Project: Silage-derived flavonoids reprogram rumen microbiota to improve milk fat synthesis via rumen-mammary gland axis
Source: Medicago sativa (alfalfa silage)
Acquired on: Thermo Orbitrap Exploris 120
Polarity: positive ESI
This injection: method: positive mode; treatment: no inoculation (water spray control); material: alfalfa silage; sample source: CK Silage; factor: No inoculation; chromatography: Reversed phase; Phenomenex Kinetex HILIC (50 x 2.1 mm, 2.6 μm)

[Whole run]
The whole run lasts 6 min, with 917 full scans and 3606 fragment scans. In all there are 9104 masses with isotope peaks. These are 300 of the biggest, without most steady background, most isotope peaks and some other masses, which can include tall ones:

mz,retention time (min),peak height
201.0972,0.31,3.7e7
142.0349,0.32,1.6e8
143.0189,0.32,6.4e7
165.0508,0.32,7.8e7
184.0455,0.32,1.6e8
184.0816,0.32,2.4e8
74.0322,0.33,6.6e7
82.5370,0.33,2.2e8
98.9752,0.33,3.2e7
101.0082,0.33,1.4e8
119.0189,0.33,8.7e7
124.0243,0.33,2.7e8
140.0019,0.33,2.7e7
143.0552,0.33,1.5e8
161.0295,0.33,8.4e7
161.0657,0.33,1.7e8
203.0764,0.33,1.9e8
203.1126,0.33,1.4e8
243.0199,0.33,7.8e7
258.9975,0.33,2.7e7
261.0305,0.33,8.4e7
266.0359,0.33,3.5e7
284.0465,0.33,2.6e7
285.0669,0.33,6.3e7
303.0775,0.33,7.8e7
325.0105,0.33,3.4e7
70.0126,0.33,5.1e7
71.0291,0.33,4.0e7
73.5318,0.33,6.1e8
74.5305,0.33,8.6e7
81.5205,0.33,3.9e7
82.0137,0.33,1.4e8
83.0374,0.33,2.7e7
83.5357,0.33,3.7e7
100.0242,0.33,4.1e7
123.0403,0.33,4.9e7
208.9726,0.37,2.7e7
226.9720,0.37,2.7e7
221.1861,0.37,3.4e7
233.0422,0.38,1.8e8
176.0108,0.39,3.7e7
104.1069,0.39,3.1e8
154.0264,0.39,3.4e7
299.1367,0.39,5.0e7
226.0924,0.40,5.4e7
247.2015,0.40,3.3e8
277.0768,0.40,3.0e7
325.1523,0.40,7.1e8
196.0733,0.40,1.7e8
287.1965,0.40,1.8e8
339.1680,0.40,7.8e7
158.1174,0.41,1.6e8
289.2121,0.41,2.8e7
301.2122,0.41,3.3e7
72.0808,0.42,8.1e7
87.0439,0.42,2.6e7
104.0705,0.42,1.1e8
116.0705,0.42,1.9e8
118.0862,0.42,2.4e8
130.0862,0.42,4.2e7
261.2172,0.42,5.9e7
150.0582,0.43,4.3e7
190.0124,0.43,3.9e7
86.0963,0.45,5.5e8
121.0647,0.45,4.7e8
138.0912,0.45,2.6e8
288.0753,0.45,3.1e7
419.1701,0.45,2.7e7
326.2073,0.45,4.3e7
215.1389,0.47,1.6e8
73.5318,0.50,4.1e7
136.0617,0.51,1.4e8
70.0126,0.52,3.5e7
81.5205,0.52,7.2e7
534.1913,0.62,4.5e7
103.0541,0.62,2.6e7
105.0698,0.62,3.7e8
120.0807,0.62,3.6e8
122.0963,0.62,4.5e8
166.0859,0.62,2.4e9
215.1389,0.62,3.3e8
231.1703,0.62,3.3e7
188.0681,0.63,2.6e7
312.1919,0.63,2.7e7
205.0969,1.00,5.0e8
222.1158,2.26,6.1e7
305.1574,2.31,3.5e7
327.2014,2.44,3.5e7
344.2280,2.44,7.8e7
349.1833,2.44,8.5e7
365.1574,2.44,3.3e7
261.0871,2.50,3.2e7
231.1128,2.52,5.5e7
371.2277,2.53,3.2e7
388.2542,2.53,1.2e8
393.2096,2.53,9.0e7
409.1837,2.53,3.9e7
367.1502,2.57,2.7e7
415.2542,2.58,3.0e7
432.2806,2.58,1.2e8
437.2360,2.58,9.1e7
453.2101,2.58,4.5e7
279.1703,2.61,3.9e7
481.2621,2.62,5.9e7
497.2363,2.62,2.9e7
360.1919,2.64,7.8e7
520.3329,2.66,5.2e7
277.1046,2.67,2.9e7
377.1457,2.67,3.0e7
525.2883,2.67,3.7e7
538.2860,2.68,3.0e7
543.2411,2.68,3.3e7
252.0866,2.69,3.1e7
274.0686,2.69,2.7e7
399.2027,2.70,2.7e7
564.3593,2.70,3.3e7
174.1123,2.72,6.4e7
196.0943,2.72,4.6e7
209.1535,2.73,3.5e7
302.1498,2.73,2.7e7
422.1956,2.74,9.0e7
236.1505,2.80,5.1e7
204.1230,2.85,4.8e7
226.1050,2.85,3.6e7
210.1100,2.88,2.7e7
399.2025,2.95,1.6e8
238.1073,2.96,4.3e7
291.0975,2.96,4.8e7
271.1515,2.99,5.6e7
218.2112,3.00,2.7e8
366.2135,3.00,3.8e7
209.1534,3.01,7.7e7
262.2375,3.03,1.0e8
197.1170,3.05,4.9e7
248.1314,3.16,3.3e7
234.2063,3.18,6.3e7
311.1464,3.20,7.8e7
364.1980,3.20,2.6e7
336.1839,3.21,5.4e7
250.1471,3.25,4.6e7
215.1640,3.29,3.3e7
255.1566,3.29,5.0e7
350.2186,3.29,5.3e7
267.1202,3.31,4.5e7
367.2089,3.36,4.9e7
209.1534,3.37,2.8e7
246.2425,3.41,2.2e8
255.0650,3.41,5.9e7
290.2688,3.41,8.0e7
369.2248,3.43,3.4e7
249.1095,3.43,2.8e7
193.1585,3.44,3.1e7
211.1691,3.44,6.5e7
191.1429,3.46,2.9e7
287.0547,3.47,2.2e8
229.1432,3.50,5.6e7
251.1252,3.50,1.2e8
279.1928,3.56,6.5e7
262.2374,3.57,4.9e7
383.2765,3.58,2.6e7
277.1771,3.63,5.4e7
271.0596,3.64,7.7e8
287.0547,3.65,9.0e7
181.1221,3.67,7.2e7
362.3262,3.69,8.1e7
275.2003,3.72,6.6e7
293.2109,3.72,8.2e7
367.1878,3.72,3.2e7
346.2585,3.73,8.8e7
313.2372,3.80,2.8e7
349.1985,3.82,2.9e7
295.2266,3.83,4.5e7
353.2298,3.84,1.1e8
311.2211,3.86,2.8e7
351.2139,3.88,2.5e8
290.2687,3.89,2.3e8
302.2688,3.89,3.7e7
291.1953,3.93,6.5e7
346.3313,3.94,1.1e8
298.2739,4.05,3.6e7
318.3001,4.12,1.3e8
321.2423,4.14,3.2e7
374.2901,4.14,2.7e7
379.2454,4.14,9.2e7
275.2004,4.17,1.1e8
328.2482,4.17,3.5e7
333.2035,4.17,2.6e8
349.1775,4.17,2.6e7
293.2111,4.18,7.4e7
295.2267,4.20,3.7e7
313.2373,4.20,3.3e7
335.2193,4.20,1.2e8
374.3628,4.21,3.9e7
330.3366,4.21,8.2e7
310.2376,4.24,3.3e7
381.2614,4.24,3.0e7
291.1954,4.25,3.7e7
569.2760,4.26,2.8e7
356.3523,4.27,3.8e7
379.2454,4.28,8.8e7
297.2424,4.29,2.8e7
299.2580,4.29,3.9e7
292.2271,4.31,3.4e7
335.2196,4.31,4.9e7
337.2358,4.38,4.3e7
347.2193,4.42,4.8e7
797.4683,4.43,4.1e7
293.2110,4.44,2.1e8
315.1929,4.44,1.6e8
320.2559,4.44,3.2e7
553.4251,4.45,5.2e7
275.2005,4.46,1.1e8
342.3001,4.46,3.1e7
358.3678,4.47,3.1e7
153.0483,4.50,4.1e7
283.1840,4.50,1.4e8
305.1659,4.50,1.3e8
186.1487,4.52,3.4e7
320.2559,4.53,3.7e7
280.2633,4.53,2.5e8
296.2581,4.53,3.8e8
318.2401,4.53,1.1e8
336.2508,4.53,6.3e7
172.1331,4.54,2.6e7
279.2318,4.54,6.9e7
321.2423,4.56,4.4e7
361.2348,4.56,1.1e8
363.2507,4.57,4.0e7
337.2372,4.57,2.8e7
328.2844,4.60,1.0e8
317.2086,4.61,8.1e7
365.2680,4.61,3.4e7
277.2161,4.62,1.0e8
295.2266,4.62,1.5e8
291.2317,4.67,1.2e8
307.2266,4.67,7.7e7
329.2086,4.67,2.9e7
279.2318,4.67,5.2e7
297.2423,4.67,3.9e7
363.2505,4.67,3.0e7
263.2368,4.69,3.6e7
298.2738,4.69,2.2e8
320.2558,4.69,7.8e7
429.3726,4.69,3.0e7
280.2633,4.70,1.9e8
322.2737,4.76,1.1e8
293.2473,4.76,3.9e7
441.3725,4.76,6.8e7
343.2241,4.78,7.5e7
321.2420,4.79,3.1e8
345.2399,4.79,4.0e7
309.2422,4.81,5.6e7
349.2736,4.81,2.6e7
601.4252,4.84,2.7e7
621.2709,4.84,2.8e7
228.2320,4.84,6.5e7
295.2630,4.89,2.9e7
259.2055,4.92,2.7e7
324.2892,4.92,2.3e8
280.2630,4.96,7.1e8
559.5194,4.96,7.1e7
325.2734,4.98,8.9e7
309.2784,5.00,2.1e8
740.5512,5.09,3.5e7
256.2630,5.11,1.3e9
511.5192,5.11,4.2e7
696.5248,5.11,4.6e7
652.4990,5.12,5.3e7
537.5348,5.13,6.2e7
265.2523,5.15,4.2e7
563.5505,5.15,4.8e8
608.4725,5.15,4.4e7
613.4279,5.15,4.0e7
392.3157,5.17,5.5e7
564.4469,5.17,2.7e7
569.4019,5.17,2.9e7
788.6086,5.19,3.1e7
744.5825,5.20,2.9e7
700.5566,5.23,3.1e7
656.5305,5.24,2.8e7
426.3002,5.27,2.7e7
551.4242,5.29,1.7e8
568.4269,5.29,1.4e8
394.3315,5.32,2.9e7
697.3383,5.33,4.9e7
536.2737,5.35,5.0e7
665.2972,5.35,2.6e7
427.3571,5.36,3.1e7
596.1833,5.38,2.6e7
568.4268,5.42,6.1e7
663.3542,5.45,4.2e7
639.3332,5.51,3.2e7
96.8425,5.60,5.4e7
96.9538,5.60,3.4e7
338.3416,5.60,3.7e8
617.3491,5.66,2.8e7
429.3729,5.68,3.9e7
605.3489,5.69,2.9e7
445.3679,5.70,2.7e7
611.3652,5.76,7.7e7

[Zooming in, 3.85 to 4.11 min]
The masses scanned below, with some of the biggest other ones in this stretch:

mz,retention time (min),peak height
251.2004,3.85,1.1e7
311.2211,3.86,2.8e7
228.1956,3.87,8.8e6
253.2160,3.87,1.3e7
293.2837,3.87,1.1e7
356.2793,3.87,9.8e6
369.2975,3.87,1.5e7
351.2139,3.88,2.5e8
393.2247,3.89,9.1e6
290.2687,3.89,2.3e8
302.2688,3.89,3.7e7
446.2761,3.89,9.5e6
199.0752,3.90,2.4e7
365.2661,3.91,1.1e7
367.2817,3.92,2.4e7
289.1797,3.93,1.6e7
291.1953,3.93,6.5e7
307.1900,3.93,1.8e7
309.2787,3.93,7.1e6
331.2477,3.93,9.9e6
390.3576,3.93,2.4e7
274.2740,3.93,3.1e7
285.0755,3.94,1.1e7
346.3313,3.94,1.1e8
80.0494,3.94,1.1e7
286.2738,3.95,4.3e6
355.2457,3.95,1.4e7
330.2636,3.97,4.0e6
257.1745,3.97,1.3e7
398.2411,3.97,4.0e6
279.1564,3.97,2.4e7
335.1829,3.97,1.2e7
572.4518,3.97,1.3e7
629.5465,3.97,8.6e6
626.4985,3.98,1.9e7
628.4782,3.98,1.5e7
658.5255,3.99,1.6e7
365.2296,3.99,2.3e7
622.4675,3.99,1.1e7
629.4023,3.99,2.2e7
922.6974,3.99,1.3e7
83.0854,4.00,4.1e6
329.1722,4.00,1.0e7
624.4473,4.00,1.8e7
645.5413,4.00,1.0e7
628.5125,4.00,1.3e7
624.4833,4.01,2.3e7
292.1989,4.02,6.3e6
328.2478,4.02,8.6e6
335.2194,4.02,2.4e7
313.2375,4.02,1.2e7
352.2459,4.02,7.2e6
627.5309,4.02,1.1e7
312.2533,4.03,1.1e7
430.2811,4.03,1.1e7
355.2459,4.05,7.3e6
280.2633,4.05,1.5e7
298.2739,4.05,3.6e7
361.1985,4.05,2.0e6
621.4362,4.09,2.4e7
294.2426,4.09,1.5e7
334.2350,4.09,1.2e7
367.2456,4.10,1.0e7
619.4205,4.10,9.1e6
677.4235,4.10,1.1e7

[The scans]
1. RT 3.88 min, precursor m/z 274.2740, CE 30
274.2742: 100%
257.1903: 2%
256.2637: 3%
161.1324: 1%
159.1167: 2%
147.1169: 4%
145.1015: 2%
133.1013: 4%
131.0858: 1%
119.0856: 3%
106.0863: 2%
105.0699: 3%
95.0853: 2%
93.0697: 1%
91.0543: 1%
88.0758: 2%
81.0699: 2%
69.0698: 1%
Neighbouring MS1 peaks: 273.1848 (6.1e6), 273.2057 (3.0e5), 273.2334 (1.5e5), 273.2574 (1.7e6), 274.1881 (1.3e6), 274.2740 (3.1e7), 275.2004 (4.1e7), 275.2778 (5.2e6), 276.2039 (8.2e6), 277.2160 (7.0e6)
The ion is C16H36NO2+.

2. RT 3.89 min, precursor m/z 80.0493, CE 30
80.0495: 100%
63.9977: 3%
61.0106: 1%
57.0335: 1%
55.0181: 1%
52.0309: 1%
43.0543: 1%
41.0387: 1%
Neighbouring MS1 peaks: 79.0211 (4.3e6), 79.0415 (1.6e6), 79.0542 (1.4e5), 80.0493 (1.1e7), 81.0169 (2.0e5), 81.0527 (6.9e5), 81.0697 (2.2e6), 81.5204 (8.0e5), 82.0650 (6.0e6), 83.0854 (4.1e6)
Ion formula probably C5H6N+.

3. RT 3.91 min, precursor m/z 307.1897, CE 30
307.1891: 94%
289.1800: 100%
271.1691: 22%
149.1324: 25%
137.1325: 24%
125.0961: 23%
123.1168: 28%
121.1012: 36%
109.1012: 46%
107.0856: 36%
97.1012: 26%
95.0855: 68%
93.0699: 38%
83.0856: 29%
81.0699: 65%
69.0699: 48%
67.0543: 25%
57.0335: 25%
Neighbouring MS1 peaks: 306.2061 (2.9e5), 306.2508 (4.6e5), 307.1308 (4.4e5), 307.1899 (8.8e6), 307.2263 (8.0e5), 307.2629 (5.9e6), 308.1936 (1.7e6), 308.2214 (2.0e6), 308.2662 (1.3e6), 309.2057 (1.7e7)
Ion formula probably C18H27O4+.
Assigned peaks:
307.1891 C18H27O4+ precursor
289.1800 C18H25O3+
271.1691 C18H23O2+
149.1324 C11H17+
137.1325 C10H17+
125.0961 C8H13O+
123.1168 C9H15+
121.1012 C9H13+
109.1012 C8H13+
107.0856 C8H11+
97.1012 C7H13+
95.0855 C7H11+
93.0699 C7H9+
83.0856 C6H11+
81.0699 C6H9+
69.0699 C5H9+
67.0543 C5H7+
57.0335 C3H5O+

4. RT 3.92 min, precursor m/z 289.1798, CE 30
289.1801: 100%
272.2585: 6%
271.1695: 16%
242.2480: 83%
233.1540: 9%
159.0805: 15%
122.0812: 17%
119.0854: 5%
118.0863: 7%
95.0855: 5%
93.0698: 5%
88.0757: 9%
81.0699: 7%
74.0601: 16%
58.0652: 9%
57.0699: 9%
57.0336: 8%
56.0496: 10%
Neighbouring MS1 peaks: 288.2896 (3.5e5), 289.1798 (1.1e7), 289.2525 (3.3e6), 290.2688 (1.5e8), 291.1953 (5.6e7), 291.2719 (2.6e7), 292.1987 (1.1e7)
The ion is C18H25O3+. A better scan would help confirm this.

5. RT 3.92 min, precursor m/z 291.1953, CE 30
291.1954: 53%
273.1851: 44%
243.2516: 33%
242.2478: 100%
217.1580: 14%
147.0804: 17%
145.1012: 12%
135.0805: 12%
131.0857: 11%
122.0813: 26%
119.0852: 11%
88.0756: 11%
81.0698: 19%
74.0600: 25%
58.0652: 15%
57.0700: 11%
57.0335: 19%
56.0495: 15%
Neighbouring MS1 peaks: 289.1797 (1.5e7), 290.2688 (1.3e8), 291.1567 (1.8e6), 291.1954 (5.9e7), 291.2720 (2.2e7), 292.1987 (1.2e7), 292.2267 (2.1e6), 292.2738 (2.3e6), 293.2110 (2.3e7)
Ion formula probably C18H27O3+.

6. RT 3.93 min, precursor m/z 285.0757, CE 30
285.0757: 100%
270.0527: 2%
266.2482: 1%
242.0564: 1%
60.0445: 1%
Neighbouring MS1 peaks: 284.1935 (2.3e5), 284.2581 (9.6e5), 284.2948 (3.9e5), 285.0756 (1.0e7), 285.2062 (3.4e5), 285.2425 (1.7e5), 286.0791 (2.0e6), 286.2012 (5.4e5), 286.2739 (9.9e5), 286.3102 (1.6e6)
Likely formula C16H12O5 ([M+H]+, ion C16H13O5+).

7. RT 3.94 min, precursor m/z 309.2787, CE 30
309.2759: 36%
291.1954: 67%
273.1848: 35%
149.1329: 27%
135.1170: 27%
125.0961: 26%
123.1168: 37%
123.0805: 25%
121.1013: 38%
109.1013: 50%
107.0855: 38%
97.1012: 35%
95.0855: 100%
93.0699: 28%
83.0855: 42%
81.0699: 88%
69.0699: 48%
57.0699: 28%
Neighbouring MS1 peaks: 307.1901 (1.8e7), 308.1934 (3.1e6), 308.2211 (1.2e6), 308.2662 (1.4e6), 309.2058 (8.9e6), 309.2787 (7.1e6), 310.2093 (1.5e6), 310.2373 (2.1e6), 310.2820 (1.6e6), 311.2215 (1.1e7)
The ion is C20H37O2+.
Assigned peaks:
309.2759 C20H37O2+ precursor
149.1329 C11H17+
135.1170 C10H15+
125.0961 C8H13O+
123.1168 C9H15+
123.0805 C8H11O+
121.1013 C9H13+
109.1013 C8H13+
107.0855 C8H11+
97.1012 C7H13+
95.0855 C7H11+
93.0699 C7H9+
83.0855 C6H11+
81.0699 C6H9+
69.0699 C5H9+
57.0699 C4H9+

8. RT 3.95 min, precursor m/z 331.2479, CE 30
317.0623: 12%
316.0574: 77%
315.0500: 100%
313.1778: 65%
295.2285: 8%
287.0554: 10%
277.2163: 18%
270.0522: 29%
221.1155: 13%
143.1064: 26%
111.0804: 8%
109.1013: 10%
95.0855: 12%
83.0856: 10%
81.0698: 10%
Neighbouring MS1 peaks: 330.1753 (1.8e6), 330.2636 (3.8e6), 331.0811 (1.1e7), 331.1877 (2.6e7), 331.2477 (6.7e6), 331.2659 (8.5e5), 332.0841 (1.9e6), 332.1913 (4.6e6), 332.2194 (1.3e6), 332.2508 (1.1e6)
The ion is C18H35O5+. This ion alone may not settle the call. The spectrum may be mixed.

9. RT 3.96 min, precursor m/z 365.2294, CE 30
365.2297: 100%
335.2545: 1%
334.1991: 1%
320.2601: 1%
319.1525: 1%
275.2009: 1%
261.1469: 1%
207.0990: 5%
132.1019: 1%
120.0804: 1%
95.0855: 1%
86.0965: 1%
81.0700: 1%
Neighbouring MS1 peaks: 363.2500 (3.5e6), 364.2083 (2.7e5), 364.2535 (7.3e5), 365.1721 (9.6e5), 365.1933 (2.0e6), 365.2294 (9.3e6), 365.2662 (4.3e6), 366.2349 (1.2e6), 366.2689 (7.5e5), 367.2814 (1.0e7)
Low-mass fragments fit 132.1019 C6H14NO2+, 120.0804 C8H10N+, 95.0855 C7H11+, 86.0965 C5H12N+, 81.0700 C6H9+.

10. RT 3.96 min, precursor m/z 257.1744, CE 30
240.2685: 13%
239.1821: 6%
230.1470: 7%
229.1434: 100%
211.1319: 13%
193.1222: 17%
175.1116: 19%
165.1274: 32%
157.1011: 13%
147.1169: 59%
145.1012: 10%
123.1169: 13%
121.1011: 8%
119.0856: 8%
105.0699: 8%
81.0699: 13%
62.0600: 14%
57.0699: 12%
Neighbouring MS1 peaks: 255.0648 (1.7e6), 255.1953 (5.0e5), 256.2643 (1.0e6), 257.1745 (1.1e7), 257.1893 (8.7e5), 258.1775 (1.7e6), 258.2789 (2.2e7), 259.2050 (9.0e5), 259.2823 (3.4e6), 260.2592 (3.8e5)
Likely formula C14H24O4 ([M+H]+, ion C14H25O4+). Class: Fatty Acyls.
Assigned peaks:
229.1434 C12H21O4+
193.1222 C12H17O2+
175.1116 C12H15O+
165.1274 C11H17O+
157.1011 C12H13+
147.1169 C11H15+
145.1012 C11H13+
123.1169 C9H15+
121.1011 C9H13+
119.0856 C9H11+
105.0699 C8H9+
81.0699 C6H9+
57.0699 C4H9+

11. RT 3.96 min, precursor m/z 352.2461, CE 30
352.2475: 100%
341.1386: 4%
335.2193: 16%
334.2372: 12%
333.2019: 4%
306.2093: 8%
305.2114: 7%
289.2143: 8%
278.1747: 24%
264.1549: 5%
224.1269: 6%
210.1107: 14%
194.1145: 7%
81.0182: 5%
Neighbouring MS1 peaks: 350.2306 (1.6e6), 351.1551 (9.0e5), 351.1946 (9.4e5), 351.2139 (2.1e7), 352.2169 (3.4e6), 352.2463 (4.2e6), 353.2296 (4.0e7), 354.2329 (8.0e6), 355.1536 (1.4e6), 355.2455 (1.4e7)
Ion formula probably C18H35NNaO4+. This ion alone may not settle the call.

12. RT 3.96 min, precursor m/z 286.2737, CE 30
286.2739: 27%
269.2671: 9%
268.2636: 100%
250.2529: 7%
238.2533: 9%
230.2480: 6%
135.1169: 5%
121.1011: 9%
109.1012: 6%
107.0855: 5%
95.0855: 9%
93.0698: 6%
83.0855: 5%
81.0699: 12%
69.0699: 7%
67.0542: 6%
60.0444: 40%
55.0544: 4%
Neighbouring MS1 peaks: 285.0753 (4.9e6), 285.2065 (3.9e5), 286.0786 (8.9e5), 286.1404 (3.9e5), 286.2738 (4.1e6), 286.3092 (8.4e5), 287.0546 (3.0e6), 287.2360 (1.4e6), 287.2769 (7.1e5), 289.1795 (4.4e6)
Likely formula C17H35NO2 ([M+H]+, ion C17H36NO2+).
Assigned peaks:
286.2739 C17H36NO2+ precursor
268.2636 C17H34NO+
250.2529 C17H32N+
238.2533 C16H32N+
230.2480 C14H32NO+
135.1169 C10H15+
121.1011 C9H13+
109.1012 C8H13+
107.0855 C8H11+
95.0855 C7H11+
93.0698 C7H9+
83.0855 C6H11+
81.0699 C6H9+
69.0699 C5H9+
67.0542 C5H7+
60.0444 C2H6NO+
55.0544 C4H7+

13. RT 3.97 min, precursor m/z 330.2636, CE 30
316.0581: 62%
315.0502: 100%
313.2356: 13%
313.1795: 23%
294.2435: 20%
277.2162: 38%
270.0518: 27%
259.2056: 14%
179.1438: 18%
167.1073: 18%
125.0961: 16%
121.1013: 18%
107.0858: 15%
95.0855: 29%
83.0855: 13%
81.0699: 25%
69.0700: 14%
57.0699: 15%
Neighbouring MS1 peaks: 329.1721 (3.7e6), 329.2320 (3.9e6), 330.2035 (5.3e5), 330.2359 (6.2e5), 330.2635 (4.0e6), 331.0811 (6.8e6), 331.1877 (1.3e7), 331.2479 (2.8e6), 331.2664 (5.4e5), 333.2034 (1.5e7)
Ion formula probably C18H36NO4+.
Assigned peaks:
294.2435 C18H32NO2+
277.2162 C18H29O2+
259.2056 C18H27O+
179.1438 C12H19O+
167.1073 C10H15O2+
125.0961 C8H13O+
121.1013 C9H13+
107.0858 C8H11+
95.0855 C7H11+
83.0855 C6H11+
81.0699 C6H9+
69.0700 C5H9+
57.0699 C4H9+

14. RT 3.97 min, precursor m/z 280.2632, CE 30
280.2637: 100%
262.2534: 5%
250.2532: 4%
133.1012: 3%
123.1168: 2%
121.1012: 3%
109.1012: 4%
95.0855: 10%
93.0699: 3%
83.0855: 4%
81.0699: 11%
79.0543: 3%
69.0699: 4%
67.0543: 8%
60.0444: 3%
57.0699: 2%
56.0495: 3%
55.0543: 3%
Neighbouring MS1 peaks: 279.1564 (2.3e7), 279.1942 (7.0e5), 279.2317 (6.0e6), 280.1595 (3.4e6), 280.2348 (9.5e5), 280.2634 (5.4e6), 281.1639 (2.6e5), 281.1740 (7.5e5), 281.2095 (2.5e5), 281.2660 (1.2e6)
Tentatively the lipid SPB 18:2;O2 (C18H35NO2, [M+H-H2O]+).
Assigned peaks:
280.2637 C18H34NO+ precursor
262.2534 C18H32N+
250.2532 C17H32N+
133.1012 C10H13+
123.1168 C9H15+
121.1012 C9H13+
109.1012 C8H13+
95.0855 C7H11+
93.0699 C7H9+
83.0855 C6H11+
81.0699 C6H9+
79.0543 C6H7+
69.0699 C5H9+
67.0543 C5H7+
60.0444 C2H6NO+
57.0699 C4H9+
56.0495 C3H6N+
55.0543 C4H7+

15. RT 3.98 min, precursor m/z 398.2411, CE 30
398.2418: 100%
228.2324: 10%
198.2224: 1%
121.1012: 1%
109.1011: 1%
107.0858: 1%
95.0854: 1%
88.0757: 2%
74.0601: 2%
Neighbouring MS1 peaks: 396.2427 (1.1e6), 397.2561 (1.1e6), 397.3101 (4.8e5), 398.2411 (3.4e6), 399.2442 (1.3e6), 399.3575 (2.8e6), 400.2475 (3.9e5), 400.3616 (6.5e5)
Tentative formulas, best first: C21H33N3NaO3+ 0.31. Low-mass fragments fit 109.1011 C8H13+, 107.0858 C8H11+, 95.0854 C7H11+, 88.0757 C4H10NO+, 74.0601 C3H8NO+.

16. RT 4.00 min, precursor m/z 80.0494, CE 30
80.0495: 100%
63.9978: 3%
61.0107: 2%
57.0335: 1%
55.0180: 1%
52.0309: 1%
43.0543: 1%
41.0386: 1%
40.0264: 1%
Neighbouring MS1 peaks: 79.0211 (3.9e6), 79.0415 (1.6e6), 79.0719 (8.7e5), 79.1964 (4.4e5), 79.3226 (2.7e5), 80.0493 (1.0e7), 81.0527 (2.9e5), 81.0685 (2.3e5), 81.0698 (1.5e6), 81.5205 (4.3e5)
Ion formula probably C5H6N+.

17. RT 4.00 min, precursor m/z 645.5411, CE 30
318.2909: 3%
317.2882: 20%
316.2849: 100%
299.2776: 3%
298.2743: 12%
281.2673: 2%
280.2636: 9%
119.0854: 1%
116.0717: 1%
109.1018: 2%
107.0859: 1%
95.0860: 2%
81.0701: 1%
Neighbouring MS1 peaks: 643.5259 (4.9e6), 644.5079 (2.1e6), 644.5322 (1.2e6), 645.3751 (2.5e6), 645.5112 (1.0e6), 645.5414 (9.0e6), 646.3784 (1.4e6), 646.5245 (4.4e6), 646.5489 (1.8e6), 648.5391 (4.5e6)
Tentative formulas, best first: C36H73N2O7+ 0.60. Top candidate: [M+NH4]+ of C36H69NO7. If C36H73N2O7+: assigned ions: 316.2849 C18H38NO3+, 298.2743 C18H36NO2+, 280.2636 C18H34NO+.

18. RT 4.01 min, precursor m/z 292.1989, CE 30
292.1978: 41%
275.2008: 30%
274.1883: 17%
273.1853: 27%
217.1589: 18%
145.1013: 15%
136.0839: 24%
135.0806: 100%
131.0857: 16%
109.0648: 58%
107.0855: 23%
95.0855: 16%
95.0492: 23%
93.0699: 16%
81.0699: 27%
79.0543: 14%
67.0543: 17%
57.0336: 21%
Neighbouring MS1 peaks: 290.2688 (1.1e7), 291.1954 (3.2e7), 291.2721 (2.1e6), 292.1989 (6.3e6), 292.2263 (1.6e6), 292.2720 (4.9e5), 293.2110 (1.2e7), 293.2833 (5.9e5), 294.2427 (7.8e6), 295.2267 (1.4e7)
The ion is C18H27O3+. The selected precursor is its M+1 isotope peak.

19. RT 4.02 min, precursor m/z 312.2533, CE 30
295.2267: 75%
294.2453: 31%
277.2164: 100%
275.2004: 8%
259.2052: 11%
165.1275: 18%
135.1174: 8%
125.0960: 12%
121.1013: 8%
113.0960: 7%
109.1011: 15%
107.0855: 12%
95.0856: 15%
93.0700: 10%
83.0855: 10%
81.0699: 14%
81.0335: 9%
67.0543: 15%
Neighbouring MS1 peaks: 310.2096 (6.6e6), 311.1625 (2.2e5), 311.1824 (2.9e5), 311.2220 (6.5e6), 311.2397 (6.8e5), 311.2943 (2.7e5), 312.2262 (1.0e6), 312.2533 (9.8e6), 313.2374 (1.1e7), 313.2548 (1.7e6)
Likely formula C18H30O3 ([M+NH4]+, ion C18H34NO3+).
Assigned peaks:
295.2267 C18H31O3+
277.2164 C18H29O2+
259.2052 C18H27O+
165.1275 C11H17O+
135.1174 C10H15+
125.0960 C8H13O+
121.1013 C9H13+
113.0960 C7H13O+
109.1011 C8H13+
107.0855 C8H11+
95.0856 C7H11+
93.0700 C7H9+
83.0855 C6H11+
81.0699 C6H9+
81.0335 C5H5O+
67.0543 C5H7+
Candidates for C18H30O3 [M+NH4]+, with the chance of each:
8-(5-hexylfuran-2-yl)octanoic acid, CCCCCCc1ccc(CCCCCCCC(=O)O)o1 0.42
5-pentyl-2-furannonanoic acid, CCCCCc1ccc(CCCCCCCCC(=O)O)o1 0.04
other 0.54

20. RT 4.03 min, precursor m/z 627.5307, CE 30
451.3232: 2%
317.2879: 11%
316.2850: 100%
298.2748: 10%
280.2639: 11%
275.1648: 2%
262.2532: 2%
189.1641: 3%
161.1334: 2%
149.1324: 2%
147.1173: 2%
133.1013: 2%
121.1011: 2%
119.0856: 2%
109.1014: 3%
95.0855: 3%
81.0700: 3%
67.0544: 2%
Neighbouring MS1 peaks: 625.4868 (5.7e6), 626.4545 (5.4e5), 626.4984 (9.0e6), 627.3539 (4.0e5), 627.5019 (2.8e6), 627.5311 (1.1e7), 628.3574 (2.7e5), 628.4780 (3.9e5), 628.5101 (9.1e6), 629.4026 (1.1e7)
Tentative formulas, best first: C36H71N2O6+ 0.87. If C36H71N2O6+: fragments: 316.2850 C18H38NO3+, 298.2748 C18H36NO2+, 280.2639 C18H34NO+.

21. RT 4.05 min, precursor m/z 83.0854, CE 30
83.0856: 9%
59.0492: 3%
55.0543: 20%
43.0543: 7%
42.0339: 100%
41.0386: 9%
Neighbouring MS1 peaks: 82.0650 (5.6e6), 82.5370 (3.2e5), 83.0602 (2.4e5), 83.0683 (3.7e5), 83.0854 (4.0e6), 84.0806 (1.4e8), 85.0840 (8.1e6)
The ion is C6H11+. Some main peaks are unassigned, so the spectrum may be mixed.

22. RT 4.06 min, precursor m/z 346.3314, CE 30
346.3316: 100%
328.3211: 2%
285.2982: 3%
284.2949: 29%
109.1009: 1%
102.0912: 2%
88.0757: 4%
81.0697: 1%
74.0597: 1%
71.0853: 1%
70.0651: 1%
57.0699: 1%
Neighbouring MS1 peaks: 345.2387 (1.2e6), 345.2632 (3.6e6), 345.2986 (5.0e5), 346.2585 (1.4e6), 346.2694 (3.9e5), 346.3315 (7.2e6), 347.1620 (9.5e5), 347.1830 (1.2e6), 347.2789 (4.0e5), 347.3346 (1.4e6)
[M+H]+ of C20H43NO3; a weak lead is 2-[2-(2-hydroxyethoxy)ethyl-tetradecylamino]ethanol, CCCCCCCCCCCCCCN(CCO)CCOCCO or something close to it.
Assigned peaks:
346.3316 C20H44NO3+ precursor
328.3211 C20H42NO2+
284.2949 C18H38NO+
102.0912 C5H12NO+
88.0757 C4H10NO+

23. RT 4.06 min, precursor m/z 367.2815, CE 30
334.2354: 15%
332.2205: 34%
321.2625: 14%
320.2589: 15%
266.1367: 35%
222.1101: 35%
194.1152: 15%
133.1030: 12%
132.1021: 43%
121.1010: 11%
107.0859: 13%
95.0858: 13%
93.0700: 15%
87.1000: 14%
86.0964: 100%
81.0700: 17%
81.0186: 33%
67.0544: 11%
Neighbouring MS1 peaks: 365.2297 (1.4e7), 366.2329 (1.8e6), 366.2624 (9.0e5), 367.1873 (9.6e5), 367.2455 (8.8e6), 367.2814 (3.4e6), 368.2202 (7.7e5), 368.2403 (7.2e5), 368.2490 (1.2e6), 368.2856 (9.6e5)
Low-mass fragments fit 132.1021 C6H14NO2+, 121.1010 C9H13+, 107.0859 C8H11+, 95.0858 C7H11+, 93.0700 C7H9+, 86.0964 C5H12N+, 81.0700 C6H9+, 67.0544 C5H7+. The spectrum may be mixed.

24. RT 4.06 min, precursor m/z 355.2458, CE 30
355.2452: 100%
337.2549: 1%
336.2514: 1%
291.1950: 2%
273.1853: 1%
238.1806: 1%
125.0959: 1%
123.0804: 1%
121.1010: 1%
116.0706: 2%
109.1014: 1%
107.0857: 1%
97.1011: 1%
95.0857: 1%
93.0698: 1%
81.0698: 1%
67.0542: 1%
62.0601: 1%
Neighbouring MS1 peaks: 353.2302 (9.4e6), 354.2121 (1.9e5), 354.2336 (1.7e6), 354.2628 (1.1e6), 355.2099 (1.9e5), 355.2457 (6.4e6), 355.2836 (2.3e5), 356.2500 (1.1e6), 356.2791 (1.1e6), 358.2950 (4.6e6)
Low-mass fragments fit 125.0959 C8H13O+, 123.0804 C8H11O+, 121.1010 C9H13+, 116.0706 C5H10NO2+, 109.1014 C8H13+, 107.0857 C8H11+, 97.1011 C7H13+, 95.0857 C7H11+, 93.0698 C7H9+, 81.0698 C6H9+, 67.0542 C5H7+, 62.0601 C2H8NO+.

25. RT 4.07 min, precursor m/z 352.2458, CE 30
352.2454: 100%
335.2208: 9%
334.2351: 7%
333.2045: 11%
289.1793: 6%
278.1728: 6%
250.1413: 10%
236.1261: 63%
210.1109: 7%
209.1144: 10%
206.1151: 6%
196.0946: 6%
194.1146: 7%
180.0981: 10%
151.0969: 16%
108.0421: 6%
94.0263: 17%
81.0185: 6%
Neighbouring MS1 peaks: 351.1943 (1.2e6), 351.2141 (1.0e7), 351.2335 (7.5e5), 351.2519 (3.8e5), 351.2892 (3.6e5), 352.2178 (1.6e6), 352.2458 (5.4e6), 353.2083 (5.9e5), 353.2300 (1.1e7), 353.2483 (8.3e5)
Ion formula probably C18H35NNaO4+.
Assigned peaks:
352.2454 C18H35NNaO4+ precursor
334.2351 C18H33NNaO3+
278.1728 C14H25NNaO3+
250.1413 C12H21NNaO3+
236.1261 C11H19NNaO3+
210.1109 C9H17NNaO3+
209.1144 C10H18NaO3+
206.1151 C10H17NNaO2+
196.0946 C8H15NNaO3+
194.1146 C9H17NNaO2+
151.0969 C6H15O4+
108.0421 C4H7NNaO+
94.0263 C3H5NNaO+

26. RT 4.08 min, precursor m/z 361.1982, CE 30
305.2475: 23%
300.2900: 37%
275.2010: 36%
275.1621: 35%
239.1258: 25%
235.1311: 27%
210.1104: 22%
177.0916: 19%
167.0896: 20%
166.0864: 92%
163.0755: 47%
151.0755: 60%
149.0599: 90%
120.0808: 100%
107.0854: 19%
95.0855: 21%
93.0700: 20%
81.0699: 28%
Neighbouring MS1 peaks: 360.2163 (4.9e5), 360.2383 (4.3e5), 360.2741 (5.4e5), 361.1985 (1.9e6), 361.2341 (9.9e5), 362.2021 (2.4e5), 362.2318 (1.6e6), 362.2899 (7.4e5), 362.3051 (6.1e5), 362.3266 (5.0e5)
Low-mass fragments fit 151.0755 C9H11O2+, 120.0808 C8H10N+, 107.0854 C8H11+, 95.0855 C7H11+, 93.0700 C7H9+, 81.0699 C6H9+.

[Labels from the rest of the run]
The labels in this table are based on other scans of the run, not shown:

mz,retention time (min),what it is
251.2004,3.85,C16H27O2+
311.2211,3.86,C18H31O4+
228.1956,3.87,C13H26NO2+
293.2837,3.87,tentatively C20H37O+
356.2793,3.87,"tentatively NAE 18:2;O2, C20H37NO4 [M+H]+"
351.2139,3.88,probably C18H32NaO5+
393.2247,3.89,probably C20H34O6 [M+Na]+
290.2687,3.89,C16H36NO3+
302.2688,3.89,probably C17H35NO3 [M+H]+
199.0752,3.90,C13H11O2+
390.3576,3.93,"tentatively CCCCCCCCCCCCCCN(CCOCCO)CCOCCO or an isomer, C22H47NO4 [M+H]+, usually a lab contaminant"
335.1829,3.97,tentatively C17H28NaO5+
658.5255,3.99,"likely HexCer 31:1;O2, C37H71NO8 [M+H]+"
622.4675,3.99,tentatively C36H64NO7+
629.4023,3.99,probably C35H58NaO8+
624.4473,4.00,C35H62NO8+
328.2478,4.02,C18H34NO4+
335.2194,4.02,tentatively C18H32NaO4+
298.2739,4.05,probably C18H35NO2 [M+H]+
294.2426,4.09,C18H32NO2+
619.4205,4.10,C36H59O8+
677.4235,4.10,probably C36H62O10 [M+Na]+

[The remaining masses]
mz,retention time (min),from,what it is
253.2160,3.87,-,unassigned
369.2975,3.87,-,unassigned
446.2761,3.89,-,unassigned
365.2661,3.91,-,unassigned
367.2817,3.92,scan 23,unassigned
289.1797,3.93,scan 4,probably C18H25O3+
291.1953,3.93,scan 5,tentatively C18H27O3+
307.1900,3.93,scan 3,tentatively C18H27O4+
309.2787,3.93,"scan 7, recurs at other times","C20H37O2+ (perhaps background, or a peak's tail)"
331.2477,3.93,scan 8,probably C18H35O5+ (the spectrum may be mixed)
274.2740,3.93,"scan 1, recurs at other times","probably C16H36NO2+ (perhaps background, or a peak's tail)"
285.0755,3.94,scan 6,probably C16H12O5 [M+H]+
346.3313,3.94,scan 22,"tentatively 2-[2-(2-hydroxyethoxy)ethyl-tetradecylamino]ethanol or an isomer, C20H43NO3 [M+H]+, usually a lab contaminant"
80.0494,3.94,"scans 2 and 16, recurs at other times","tentatively C5H6N+ (perhaps background, or a peak's tail)"
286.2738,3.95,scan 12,probably C17H35NO2 [M+H]+
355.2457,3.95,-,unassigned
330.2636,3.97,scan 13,tentatively C18H36NO4+
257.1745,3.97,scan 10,probably C14H24O4 [M+H]+
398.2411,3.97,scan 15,unassigned
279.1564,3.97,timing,probably [M+Na]+ of the molecule that gives 257.1745 (C14H24O4)
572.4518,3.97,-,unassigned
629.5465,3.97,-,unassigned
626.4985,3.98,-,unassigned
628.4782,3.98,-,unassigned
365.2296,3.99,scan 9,unassigned
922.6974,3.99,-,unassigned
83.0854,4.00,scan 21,probably C6H11+ (the spectrum may be mixed)
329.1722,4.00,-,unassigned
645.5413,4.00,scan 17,unassigned
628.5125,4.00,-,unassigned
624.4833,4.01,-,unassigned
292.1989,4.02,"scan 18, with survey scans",probably an isotope peak of 291.1954
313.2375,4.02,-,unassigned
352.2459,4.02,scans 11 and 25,tentatively C18H35NNaO4+
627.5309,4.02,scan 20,unassigned
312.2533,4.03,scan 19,probably C18H30O3 [M+NH4]+
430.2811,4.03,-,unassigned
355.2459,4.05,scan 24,unassigned
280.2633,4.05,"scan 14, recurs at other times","tentatively SPB 18:2;O2, C18H35NO2 [M+H-H2O]+ (perhaps background, or a peak's tail)"
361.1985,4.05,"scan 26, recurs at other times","unassigned (perhaps background, or a peak's tail)"
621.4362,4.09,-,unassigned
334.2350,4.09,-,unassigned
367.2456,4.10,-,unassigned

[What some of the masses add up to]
- At 3.97 min, 2 masses probably come from one molecule, C14H24O4: 257.1745 [M+H]+ and 279.1564 [M+Na]+.